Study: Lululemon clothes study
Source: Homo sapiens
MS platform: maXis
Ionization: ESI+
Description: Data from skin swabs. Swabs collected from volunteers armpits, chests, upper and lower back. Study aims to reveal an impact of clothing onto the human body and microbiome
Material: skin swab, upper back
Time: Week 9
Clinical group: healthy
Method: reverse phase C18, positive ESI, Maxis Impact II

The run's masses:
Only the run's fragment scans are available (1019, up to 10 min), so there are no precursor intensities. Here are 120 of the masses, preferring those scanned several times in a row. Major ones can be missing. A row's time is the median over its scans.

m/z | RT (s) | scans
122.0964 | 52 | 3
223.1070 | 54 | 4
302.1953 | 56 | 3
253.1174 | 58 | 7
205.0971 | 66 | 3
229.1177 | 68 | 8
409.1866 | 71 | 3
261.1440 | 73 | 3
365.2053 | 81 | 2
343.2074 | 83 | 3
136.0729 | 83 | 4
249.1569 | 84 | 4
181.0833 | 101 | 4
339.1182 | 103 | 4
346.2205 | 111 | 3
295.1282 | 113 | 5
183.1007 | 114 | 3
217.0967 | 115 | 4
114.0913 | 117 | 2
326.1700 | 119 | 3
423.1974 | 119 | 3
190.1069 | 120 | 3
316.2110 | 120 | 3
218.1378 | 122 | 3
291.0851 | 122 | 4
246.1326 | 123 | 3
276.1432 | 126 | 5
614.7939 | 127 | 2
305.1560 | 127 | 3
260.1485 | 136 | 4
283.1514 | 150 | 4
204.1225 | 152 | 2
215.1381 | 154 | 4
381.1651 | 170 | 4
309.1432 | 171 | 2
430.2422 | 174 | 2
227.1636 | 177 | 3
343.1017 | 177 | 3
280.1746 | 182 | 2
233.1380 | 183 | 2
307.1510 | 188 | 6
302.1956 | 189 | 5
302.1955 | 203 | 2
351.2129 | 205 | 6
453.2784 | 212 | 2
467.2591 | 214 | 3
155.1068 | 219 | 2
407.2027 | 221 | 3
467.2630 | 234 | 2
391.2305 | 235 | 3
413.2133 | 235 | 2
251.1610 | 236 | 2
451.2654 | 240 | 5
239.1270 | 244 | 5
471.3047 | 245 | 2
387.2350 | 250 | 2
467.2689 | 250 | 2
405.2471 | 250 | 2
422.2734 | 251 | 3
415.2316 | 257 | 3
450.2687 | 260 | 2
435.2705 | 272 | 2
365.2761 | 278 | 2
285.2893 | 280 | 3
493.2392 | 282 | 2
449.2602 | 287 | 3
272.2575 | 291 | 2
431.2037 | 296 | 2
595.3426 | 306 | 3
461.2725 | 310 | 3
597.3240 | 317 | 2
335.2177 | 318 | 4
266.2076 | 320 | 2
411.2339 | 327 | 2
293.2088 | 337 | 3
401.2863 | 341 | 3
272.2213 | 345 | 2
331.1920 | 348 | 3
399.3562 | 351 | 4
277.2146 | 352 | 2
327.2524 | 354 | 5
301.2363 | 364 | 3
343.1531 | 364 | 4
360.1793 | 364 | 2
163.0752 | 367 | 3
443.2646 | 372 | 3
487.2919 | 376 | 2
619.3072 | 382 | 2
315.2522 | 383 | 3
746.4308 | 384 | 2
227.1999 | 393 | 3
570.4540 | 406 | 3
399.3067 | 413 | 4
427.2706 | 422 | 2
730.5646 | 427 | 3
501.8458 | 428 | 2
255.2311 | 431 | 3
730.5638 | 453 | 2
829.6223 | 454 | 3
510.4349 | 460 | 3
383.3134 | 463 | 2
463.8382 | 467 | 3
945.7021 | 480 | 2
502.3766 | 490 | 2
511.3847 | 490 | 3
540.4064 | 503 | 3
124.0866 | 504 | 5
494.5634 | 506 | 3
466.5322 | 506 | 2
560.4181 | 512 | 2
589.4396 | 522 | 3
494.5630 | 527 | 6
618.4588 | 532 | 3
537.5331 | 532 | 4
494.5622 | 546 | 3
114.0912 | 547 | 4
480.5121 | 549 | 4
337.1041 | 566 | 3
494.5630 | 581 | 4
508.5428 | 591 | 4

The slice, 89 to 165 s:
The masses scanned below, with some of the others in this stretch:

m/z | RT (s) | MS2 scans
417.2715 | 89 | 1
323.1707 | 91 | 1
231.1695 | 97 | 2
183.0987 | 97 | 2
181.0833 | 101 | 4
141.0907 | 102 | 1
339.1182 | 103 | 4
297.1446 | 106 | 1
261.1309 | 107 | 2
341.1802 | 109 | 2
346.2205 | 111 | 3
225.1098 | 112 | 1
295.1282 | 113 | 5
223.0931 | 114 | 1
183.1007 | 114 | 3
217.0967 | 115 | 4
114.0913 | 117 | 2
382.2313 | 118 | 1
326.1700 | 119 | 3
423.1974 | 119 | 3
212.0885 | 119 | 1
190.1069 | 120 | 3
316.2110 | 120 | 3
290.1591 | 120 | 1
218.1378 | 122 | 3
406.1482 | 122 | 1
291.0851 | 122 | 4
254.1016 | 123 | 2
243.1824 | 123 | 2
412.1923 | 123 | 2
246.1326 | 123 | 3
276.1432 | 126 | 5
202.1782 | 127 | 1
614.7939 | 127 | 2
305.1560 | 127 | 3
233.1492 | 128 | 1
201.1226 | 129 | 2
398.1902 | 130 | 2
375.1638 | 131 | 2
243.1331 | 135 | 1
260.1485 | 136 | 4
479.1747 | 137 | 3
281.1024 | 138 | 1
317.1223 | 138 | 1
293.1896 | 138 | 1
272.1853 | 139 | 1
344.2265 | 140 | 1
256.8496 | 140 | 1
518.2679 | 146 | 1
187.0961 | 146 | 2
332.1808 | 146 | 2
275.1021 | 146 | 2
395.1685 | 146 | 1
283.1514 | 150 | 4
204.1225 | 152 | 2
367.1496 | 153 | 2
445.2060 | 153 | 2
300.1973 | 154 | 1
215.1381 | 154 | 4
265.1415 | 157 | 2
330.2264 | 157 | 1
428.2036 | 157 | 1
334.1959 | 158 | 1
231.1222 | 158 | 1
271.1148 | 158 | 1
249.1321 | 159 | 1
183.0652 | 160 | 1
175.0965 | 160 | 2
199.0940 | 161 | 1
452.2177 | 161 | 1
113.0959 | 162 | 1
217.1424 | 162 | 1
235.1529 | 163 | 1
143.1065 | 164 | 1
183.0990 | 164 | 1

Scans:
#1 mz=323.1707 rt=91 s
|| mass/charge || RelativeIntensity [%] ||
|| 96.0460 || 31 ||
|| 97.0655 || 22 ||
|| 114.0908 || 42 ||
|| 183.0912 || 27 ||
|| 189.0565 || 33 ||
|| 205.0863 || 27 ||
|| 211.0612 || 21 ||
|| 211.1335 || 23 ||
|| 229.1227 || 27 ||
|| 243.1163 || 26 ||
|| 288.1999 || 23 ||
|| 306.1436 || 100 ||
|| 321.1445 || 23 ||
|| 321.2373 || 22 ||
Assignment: Tentative formulas, best first: C15H23N4O4+, score 0.58. The first would be C15H22N4O4 as [M+H]+. Under C15H23N4O4+: assigned ions: 306.1436 C15H20N3O4+, 189.0565 C11H9O3+, 114.0908 C6H12NO+, 96.0460 C5H6NO+. Neutral losses: NH3 to 306.1436.

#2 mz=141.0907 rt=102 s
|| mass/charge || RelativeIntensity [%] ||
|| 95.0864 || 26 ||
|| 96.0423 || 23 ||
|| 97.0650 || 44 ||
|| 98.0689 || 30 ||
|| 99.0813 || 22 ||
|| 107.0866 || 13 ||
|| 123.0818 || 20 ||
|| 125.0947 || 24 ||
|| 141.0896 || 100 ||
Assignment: Peaks explained: 123.0818 C8H11O+, 99.0813 C6H11O+, 97.0650 C6H9O+, 95.0864 C7H11+. The ion is C8H13O2+. (p = 0.98)

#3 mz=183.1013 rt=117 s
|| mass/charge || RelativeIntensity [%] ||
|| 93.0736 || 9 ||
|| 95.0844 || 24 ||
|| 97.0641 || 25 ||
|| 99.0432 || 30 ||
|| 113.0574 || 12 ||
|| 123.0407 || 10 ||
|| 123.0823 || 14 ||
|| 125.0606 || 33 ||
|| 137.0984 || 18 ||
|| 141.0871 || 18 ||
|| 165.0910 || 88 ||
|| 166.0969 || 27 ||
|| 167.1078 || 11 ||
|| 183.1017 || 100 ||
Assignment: Fragment formulas: 165.0910 C10H13O2+, 125.0606 C7H9O2+, 99.0432 C5H7O2+, 97.0641 C6H9O+. Ion C10H15O3+, likely [M+H]+ of C10H14O3; structure open. (p = 0.91)

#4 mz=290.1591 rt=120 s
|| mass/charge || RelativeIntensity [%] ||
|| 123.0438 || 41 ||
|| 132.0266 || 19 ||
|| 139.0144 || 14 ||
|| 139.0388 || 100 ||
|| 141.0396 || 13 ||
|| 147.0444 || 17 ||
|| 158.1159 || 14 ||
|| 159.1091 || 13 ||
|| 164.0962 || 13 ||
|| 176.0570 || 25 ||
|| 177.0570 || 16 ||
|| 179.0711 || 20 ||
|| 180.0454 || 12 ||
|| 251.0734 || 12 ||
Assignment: Fragments: 139.0388 C7H7O3+, 123.0438 C7H7O2+. Ion formula probably C13H24NO6+. (p = 0.57)

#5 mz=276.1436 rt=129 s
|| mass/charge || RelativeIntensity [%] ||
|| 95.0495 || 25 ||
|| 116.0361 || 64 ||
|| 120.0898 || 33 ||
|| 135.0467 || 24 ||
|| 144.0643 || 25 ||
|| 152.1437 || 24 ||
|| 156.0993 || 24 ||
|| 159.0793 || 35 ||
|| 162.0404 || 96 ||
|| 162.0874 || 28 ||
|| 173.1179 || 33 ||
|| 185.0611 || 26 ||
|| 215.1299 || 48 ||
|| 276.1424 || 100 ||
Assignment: Ion formula probably C12H22NO6+. This scan alone may not settle the call. (p = 0.78).
Candidates for C12H21NO6 [M+H]+, with the chance of each:
- 0.14 2-(3-hydroxyheptanoylamino)pentanedioic acid, CCCCC(O)CC(=O)NC(CCC(=O)O)C(=O)O (in silico)
- 0.86 other

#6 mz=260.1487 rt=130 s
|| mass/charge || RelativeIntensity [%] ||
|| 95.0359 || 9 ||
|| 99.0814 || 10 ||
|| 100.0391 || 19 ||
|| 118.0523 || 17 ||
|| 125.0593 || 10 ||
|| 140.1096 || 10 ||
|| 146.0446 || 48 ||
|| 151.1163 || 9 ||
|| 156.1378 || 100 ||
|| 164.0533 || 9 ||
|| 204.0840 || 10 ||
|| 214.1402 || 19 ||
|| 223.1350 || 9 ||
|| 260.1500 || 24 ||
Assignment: Ion formula probably C12H22NO5+. This scan alone may not settle the call. (p = 0.70)

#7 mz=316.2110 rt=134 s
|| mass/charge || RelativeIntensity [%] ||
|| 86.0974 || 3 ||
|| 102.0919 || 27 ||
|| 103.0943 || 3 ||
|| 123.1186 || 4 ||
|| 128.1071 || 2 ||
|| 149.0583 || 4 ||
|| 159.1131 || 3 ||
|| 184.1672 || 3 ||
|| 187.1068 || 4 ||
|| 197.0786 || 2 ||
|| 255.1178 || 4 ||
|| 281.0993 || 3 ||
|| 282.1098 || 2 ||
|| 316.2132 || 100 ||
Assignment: Ion C16H30NO5+, likely [M+H]+ of C16H29NO5; structure open. This scan alone may not settle the call. (p = 0.85).
Candidates for C16H29NO5 [M+H]+, with the chance of each:
- 0.09 COC(=O)CCC(=O)OCCN1C(C)(C)CC(O)CC1(C)C
- 0.03 CC1(C)CC(OC(=O)CCCC(=O)O)CC(C)(C)N1CCO (in silico)
- 0.88 other

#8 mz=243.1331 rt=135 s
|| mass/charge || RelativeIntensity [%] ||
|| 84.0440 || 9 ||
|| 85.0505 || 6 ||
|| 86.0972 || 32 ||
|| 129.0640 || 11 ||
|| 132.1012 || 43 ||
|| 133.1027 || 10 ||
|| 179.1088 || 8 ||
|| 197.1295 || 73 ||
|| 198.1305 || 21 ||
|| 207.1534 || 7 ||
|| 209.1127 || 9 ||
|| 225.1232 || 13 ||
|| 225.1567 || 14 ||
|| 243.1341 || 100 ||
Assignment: Assigned product ions: 197.1295 C10H17N2O2+, 132.1012 C6H14NO2+, 86.0972 C5H12N+. The ion is C11H19N2O4+. (p = 0.99) Class: Carboxylic acids and derivatives.

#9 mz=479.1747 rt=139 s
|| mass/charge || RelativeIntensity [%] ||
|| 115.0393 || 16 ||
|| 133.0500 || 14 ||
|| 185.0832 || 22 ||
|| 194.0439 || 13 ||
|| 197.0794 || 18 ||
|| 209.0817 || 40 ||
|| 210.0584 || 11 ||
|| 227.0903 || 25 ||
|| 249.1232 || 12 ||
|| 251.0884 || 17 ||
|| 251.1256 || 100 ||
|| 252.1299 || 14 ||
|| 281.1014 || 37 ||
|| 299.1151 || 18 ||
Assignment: Fragments: 299.1151 C14H19O7+, 281.1014 C14H17O6+, 251.1256 C14H19O4+, 227.0903 C11H15O5+, 209.0817 C11H13O4+, 197.0794 C10H13O4+. Tentatively Kelampayoside A, COc1cc(OC2OC(COC3OCC(O)(CO)C3O)C(O)C(O)C2O)cc(OC)c1OC or a related isomer (C20H30O13, [M+H]+). (p = 0.57).
Candidates for C20H30O13 [M+H]+, with the chance of each:
- 0.21 Kelampayoside A, COc1cc(OC2OC(COC3OCC(O)(CO)C3O)C(O)C(O)C2O)cc(OC)c1OC
- 0.04 COc1cc(OC2OC(COC3OCC(O)C(O)C3O)C(O)C(O)C2O)cc(OC)c1OC
- 0.03 COc1cc(OC2OC(COC3OC(CO)C(O)C3O)C(O)C(O)C2O)cc(OC)c1OC
- 0.72 other

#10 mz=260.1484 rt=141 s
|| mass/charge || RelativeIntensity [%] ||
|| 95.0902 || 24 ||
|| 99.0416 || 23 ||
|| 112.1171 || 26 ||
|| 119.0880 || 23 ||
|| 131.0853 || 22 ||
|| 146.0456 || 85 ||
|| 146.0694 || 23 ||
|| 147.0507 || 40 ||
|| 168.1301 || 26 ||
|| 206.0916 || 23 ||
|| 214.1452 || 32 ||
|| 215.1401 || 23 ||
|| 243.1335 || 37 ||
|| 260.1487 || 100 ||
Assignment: Ion formula probably C12H22NO5+. This scan alone may not settle the call. Much of the strong signal is not assigned to this ion.

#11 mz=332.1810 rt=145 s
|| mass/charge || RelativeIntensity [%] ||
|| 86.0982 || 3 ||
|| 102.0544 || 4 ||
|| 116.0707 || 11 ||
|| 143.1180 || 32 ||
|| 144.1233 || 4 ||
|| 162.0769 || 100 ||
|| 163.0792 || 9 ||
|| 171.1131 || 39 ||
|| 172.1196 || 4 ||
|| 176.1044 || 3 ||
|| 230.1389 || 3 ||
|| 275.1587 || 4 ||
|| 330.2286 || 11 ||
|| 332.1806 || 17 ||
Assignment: Assigned product ions: 171.1131 C8H15N2O2+, 162.0769 C6H12NO4+, 143.1180 C7H15N2O+. Ion C14H26N3O6+, likely [M+H]+ of C14H25N3O6; structure open. (p = 0.74)

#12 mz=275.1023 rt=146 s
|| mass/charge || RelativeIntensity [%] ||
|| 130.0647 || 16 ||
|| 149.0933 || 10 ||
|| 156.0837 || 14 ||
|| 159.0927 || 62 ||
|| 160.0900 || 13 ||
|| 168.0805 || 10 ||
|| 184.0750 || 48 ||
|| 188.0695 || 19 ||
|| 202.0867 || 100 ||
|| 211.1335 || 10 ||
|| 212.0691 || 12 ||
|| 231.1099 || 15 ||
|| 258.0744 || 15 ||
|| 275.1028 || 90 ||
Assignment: Tentative formulas, best first: C14H15N2O4+, score 0.86. The first would be C14H14N2O4 as [M+H]+. Under C14H15N2O4+: assigned product ions: 202.0867 C12H12NO2+, 159.0927 C10H11N2+. Neutral losses: NH3 to 258.0744.

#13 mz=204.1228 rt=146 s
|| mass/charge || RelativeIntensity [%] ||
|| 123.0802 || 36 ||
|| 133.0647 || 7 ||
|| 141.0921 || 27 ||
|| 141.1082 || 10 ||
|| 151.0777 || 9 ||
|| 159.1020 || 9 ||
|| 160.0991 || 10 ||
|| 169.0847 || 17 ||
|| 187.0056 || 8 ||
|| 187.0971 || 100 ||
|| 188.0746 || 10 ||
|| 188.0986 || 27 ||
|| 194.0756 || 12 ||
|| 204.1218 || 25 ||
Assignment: Ion C9H18NO4+, likely [M+NH4]+ of C9H14O4; structure open. This scan alone may not settle the call. (p = 0.86)

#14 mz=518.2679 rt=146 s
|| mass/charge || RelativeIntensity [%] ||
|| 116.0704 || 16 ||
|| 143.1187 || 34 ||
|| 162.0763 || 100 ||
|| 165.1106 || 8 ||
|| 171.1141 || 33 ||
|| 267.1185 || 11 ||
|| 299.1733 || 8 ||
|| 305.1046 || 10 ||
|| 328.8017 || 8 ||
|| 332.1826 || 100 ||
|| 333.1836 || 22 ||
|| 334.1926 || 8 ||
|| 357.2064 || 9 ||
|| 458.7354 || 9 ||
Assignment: By mass alone: 116.0704 C5H10NO2+.

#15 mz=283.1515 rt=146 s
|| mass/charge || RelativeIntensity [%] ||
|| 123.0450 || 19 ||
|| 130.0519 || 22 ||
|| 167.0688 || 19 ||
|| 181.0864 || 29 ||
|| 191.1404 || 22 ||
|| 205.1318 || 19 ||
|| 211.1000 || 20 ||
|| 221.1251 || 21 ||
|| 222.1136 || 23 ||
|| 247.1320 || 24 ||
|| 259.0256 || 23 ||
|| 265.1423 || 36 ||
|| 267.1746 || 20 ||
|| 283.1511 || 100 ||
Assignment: Ion formula probably C15H23O5+. This scan alone may not settle the call.

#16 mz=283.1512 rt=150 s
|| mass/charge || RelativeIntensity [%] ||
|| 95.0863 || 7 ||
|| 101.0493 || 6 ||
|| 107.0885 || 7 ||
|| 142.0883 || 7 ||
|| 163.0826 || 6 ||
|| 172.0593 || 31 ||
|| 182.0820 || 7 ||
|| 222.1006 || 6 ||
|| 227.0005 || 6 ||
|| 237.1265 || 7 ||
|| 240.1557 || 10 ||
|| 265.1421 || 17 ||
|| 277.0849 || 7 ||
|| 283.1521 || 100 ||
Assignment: Ion formula probably C15H23O5+. This scan alone may not settle the call.

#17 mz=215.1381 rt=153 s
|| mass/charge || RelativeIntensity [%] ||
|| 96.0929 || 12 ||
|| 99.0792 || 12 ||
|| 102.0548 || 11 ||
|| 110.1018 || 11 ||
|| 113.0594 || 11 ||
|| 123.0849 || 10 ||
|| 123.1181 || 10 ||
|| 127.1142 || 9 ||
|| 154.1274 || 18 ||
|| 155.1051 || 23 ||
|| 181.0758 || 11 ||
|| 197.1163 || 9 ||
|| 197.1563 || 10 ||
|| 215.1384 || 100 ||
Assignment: The ion is C10H19N2O3+. This scan alone may not settle the call.

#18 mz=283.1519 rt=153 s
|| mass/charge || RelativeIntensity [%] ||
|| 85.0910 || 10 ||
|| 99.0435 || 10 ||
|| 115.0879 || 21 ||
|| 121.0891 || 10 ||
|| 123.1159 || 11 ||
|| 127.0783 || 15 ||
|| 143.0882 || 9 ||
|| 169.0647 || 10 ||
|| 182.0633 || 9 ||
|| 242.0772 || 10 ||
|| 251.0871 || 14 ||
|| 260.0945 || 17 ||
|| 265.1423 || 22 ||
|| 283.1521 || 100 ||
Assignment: Ion formula probably C15H23O5+. This scan alone may not settle the call.

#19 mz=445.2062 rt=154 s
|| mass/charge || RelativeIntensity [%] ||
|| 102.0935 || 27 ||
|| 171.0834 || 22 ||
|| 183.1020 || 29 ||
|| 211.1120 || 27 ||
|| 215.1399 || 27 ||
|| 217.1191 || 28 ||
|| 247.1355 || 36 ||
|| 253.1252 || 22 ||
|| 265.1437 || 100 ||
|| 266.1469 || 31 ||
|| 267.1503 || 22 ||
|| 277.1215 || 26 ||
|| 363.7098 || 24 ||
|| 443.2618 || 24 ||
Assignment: The ion is C21H33O10+. This scan alone may not settle the call. Much of the strong signal is not assigned to this ion.

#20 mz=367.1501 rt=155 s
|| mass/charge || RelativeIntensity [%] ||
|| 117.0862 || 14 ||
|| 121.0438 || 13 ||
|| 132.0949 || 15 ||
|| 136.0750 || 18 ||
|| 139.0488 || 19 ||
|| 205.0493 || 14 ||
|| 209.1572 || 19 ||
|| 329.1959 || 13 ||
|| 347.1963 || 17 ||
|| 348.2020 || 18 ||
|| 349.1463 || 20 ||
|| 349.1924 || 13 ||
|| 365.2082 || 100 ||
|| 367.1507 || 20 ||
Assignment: Ion formula probably C17H23N2O7+. This spectrum alone may not be enough to confirm it. Much of the strong signal is not assigned to this ion.

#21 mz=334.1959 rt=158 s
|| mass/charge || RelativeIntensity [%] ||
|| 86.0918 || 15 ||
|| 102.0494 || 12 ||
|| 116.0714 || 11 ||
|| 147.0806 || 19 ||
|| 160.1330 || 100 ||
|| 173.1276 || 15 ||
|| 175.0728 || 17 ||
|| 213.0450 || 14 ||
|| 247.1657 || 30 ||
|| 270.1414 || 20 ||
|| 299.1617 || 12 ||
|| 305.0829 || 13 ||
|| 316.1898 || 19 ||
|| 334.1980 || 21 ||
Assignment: Ion C14H28N3O6+, likely [M+H]+ of C14H27N3O6; structure open. (p = 0.92). Class: Polypeptides. This scan alone may not settle the call.
Candidates for C14H27N3O6 [M+H]+, with the chance of each:
- 0.11 CCOC(=O)C(CC(C)C)NC(=O)C(CO)NC(=O)C(N)CO (in silico)
- 0.89 other

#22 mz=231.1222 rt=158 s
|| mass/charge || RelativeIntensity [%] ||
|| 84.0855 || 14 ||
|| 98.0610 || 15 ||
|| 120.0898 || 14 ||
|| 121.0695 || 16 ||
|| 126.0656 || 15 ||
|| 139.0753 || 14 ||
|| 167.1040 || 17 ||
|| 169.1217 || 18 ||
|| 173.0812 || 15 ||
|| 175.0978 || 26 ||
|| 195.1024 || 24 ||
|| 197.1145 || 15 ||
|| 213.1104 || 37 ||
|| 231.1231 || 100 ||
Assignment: Ion formula probably C11H19O5+. This scan alone may not settle the call.

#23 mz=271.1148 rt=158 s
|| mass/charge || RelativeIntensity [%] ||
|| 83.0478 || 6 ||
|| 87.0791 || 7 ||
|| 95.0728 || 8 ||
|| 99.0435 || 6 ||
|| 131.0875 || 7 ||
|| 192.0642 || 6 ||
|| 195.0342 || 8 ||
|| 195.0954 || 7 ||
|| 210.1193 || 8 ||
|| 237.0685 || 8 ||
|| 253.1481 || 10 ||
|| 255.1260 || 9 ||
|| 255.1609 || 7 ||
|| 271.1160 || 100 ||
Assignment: The ion is C11H20NaO6+. This ion alone may not settle the call.

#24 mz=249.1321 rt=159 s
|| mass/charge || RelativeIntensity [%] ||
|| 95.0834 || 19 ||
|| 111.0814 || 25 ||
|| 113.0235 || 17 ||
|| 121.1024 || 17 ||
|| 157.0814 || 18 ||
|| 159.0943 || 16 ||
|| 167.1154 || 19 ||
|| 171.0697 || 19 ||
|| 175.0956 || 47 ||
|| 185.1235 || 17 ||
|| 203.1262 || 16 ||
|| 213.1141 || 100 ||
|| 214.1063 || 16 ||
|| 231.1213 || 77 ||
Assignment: Assigned ions: 231.1213 C11H19O5+, 213.1141 C11H17O4+, 175.0956 C8H15O4+. Ion formula probably C11H21O6+.

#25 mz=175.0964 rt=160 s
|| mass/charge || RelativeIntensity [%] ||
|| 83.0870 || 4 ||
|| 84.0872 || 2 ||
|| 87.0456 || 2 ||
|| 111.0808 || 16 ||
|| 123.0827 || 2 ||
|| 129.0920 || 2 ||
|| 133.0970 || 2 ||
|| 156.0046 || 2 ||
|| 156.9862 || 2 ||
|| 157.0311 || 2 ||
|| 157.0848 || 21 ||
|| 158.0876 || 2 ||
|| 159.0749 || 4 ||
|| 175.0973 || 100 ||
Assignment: Tentatively Suberic acid, O=C(O)CCCCCCC(=O)O (C8H14O4, [M+H]+). This scan alone may not settle the call. (p = 0.56).
Candidates for C8H14O4 [M+H]+, with the chance of each:
- 0.56 Suberic acid, O=C(O)CCCCCCC(=O)O
- 0.44 other

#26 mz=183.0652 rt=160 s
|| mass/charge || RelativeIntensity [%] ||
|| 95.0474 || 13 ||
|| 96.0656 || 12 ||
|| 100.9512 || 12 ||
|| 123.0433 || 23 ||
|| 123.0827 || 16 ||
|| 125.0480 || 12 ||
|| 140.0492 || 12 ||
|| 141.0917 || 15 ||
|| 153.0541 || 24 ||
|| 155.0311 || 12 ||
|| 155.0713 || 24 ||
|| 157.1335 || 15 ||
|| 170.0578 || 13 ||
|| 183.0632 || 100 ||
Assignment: Fragment formulas: 155.0713 C8H11O3+, 153.0541 C8H9O3+, 123.0433 C7H7O2+, 95.0474 C6H7O+. Ion C9H11O4+, likely [M+H]+ of C9H10O4; structure open.

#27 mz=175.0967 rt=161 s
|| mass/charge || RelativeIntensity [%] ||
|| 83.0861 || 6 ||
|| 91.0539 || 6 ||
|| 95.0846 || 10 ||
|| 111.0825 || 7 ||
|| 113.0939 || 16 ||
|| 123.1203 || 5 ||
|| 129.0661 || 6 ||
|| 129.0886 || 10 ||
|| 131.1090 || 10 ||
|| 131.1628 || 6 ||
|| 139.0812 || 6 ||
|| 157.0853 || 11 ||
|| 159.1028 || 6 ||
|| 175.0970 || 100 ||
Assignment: Ion formula probably C8H15O4+.

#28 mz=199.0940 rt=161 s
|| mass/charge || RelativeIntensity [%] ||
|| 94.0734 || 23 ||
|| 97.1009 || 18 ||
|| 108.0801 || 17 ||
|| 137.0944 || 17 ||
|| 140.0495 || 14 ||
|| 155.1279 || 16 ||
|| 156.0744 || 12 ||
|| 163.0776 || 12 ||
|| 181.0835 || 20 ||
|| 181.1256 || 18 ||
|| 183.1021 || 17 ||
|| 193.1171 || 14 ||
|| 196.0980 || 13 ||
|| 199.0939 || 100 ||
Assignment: The ion is C8H16NaO4+. This ion alone may not settle the call.

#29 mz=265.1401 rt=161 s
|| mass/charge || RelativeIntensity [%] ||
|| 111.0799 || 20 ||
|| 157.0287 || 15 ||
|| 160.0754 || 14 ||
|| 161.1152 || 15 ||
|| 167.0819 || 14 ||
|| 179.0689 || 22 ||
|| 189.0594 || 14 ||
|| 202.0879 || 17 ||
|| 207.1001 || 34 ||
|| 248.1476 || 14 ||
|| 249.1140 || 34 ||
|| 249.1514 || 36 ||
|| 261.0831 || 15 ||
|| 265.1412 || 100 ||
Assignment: Ion formula probably C15H21O4+. This scan alone may not settle the call.

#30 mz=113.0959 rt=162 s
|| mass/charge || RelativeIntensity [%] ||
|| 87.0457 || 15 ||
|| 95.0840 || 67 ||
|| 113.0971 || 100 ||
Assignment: The ion is C7H13O+. This scan alone may not settle the call. (p = 0.98).
Candidates for C7H12O [M+H]+, with the chance of each:
- 0.12 2-methylcyclohexanone, CC1CCCCC1=O
- 0.88 other

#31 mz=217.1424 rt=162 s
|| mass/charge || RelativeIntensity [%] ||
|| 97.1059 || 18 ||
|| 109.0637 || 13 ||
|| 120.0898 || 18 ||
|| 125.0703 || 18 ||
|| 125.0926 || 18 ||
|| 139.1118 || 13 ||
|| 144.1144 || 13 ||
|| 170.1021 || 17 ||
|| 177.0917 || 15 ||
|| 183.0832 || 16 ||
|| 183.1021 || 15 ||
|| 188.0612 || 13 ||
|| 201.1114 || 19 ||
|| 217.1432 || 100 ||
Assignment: The ion is C11H21O4+. This ion alone may not settle the call.

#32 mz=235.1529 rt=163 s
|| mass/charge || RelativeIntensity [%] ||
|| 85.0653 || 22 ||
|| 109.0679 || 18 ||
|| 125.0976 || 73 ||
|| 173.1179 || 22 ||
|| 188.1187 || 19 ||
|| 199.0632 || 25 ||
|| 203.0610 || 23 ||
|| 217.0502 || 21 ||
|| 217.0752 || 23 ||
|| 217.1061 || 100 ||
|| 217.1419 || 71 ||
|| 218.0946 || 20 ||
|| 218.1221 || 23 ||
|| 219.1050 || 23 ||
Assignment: The ion is C11H23O5+. This scan alone may not settle the call. Much of the strong signal is not assigned to this ion.

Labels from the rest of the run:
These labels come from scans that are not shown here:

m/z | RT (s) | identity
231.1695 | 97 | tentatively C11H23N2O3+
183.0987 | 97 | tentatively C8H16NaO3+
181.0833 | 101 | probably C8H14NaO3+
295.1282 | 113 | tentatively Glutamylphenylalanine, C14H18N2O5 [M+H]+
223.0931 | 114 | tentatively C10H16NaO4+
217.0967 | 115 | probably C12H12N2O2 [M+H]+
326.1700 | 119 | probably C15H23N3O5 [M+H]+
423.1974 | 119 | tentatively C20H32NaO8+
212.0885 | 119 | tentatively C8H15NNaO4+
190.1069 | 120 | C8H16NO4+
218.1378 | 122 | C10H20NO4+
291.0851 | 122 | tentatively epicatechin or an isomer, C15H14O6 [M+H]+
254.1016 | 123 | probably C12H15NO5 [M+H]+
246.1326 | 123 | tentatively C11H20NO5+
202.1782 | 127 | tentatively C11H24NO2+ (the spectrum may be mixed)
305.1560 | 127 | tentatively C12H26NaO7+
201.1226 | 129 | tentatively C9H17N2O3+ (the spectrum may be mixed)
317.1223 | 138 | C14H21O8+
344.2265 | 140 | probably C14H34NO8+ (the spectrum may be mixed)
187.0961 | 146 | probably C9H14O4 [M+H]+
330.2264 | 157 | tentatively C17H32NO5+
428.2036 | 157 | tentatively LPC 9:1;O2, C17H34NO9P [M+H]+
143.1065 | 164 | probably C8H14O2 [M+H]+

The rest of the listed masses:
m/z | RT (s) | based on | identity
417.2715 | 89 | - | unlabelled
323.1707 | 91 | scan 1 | unlabelled
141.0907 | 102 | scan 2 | C8H13O2+
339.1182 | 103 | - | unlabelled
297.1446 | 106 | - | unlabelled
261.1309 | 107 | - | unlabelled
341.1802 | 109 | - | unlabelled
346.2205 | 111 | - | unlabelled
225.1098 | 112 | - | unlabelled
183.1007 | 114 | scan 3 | probably C10H14O3 [M+H]+
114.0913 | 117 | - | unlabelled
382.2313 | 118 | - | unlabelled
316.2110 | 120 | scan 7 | probably C16H29NO5 [M+H]+
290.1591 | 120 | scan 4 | tentatively C13H24NO6+
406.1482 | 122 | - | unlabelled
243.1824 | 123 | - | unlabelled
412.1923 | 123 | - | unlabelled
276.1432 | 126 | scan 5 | tentatively C12H22NO6+
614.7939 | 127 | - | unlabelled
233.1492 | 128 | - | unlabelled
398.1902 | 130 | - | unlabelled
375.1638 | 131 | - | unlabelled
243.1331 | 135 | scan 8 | C11H19N2O4+
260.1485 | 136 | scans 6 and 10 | tentatively C12H22NO5+
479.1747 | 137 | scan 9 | tentatively Kelampayoside A or an isomer, C20H30O13 [M+H]+
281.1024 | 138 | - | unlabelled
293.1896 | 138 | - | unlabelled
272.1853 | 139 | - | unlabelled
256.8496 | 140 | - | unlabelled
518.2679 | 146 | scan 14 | unlabelled
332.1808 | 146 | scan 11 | probably C14H25N3O6 [M+H]+
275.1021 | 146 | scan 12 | unlabelled
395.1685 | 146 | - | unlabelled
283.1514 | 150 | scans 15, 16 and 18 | tentatively C15H23O5+
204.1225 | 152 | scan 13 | probably C9H14O4 [M+NH4]+
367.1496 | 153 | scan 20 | tentatively C17H23N2O7+ (the spectrum may be mixed)
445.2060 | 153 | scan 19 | probably C21H33O10+ (the spectrum may be mixed)
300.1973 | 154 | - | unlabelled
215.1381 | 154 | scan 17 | probably C10H19N2O3+
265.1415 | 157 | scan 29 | tentatively C15H21O4+
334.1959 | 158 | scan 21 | probably C14H27N3O6 [M+H]+
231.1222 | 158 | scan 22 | tentatively C11H19O5+
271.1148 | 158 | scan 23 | probably C11H20NaO6+
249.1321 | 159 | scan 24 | tentatively C11H21O6+
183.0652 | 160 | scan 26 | probably C9H10O4 [M+H]+
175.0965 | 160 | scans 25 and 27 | tentatively Suberic acid, C8H14O4 [M+H]+
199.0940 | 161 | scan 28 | probably C8H16NaO4+
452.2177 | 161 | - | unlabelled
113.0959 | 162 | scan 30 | probably C7H13O+
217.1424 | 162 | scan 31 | probably C11H21O4+
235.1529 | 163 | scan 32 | probably C11H23O5+ (the spectrum may be mixed)
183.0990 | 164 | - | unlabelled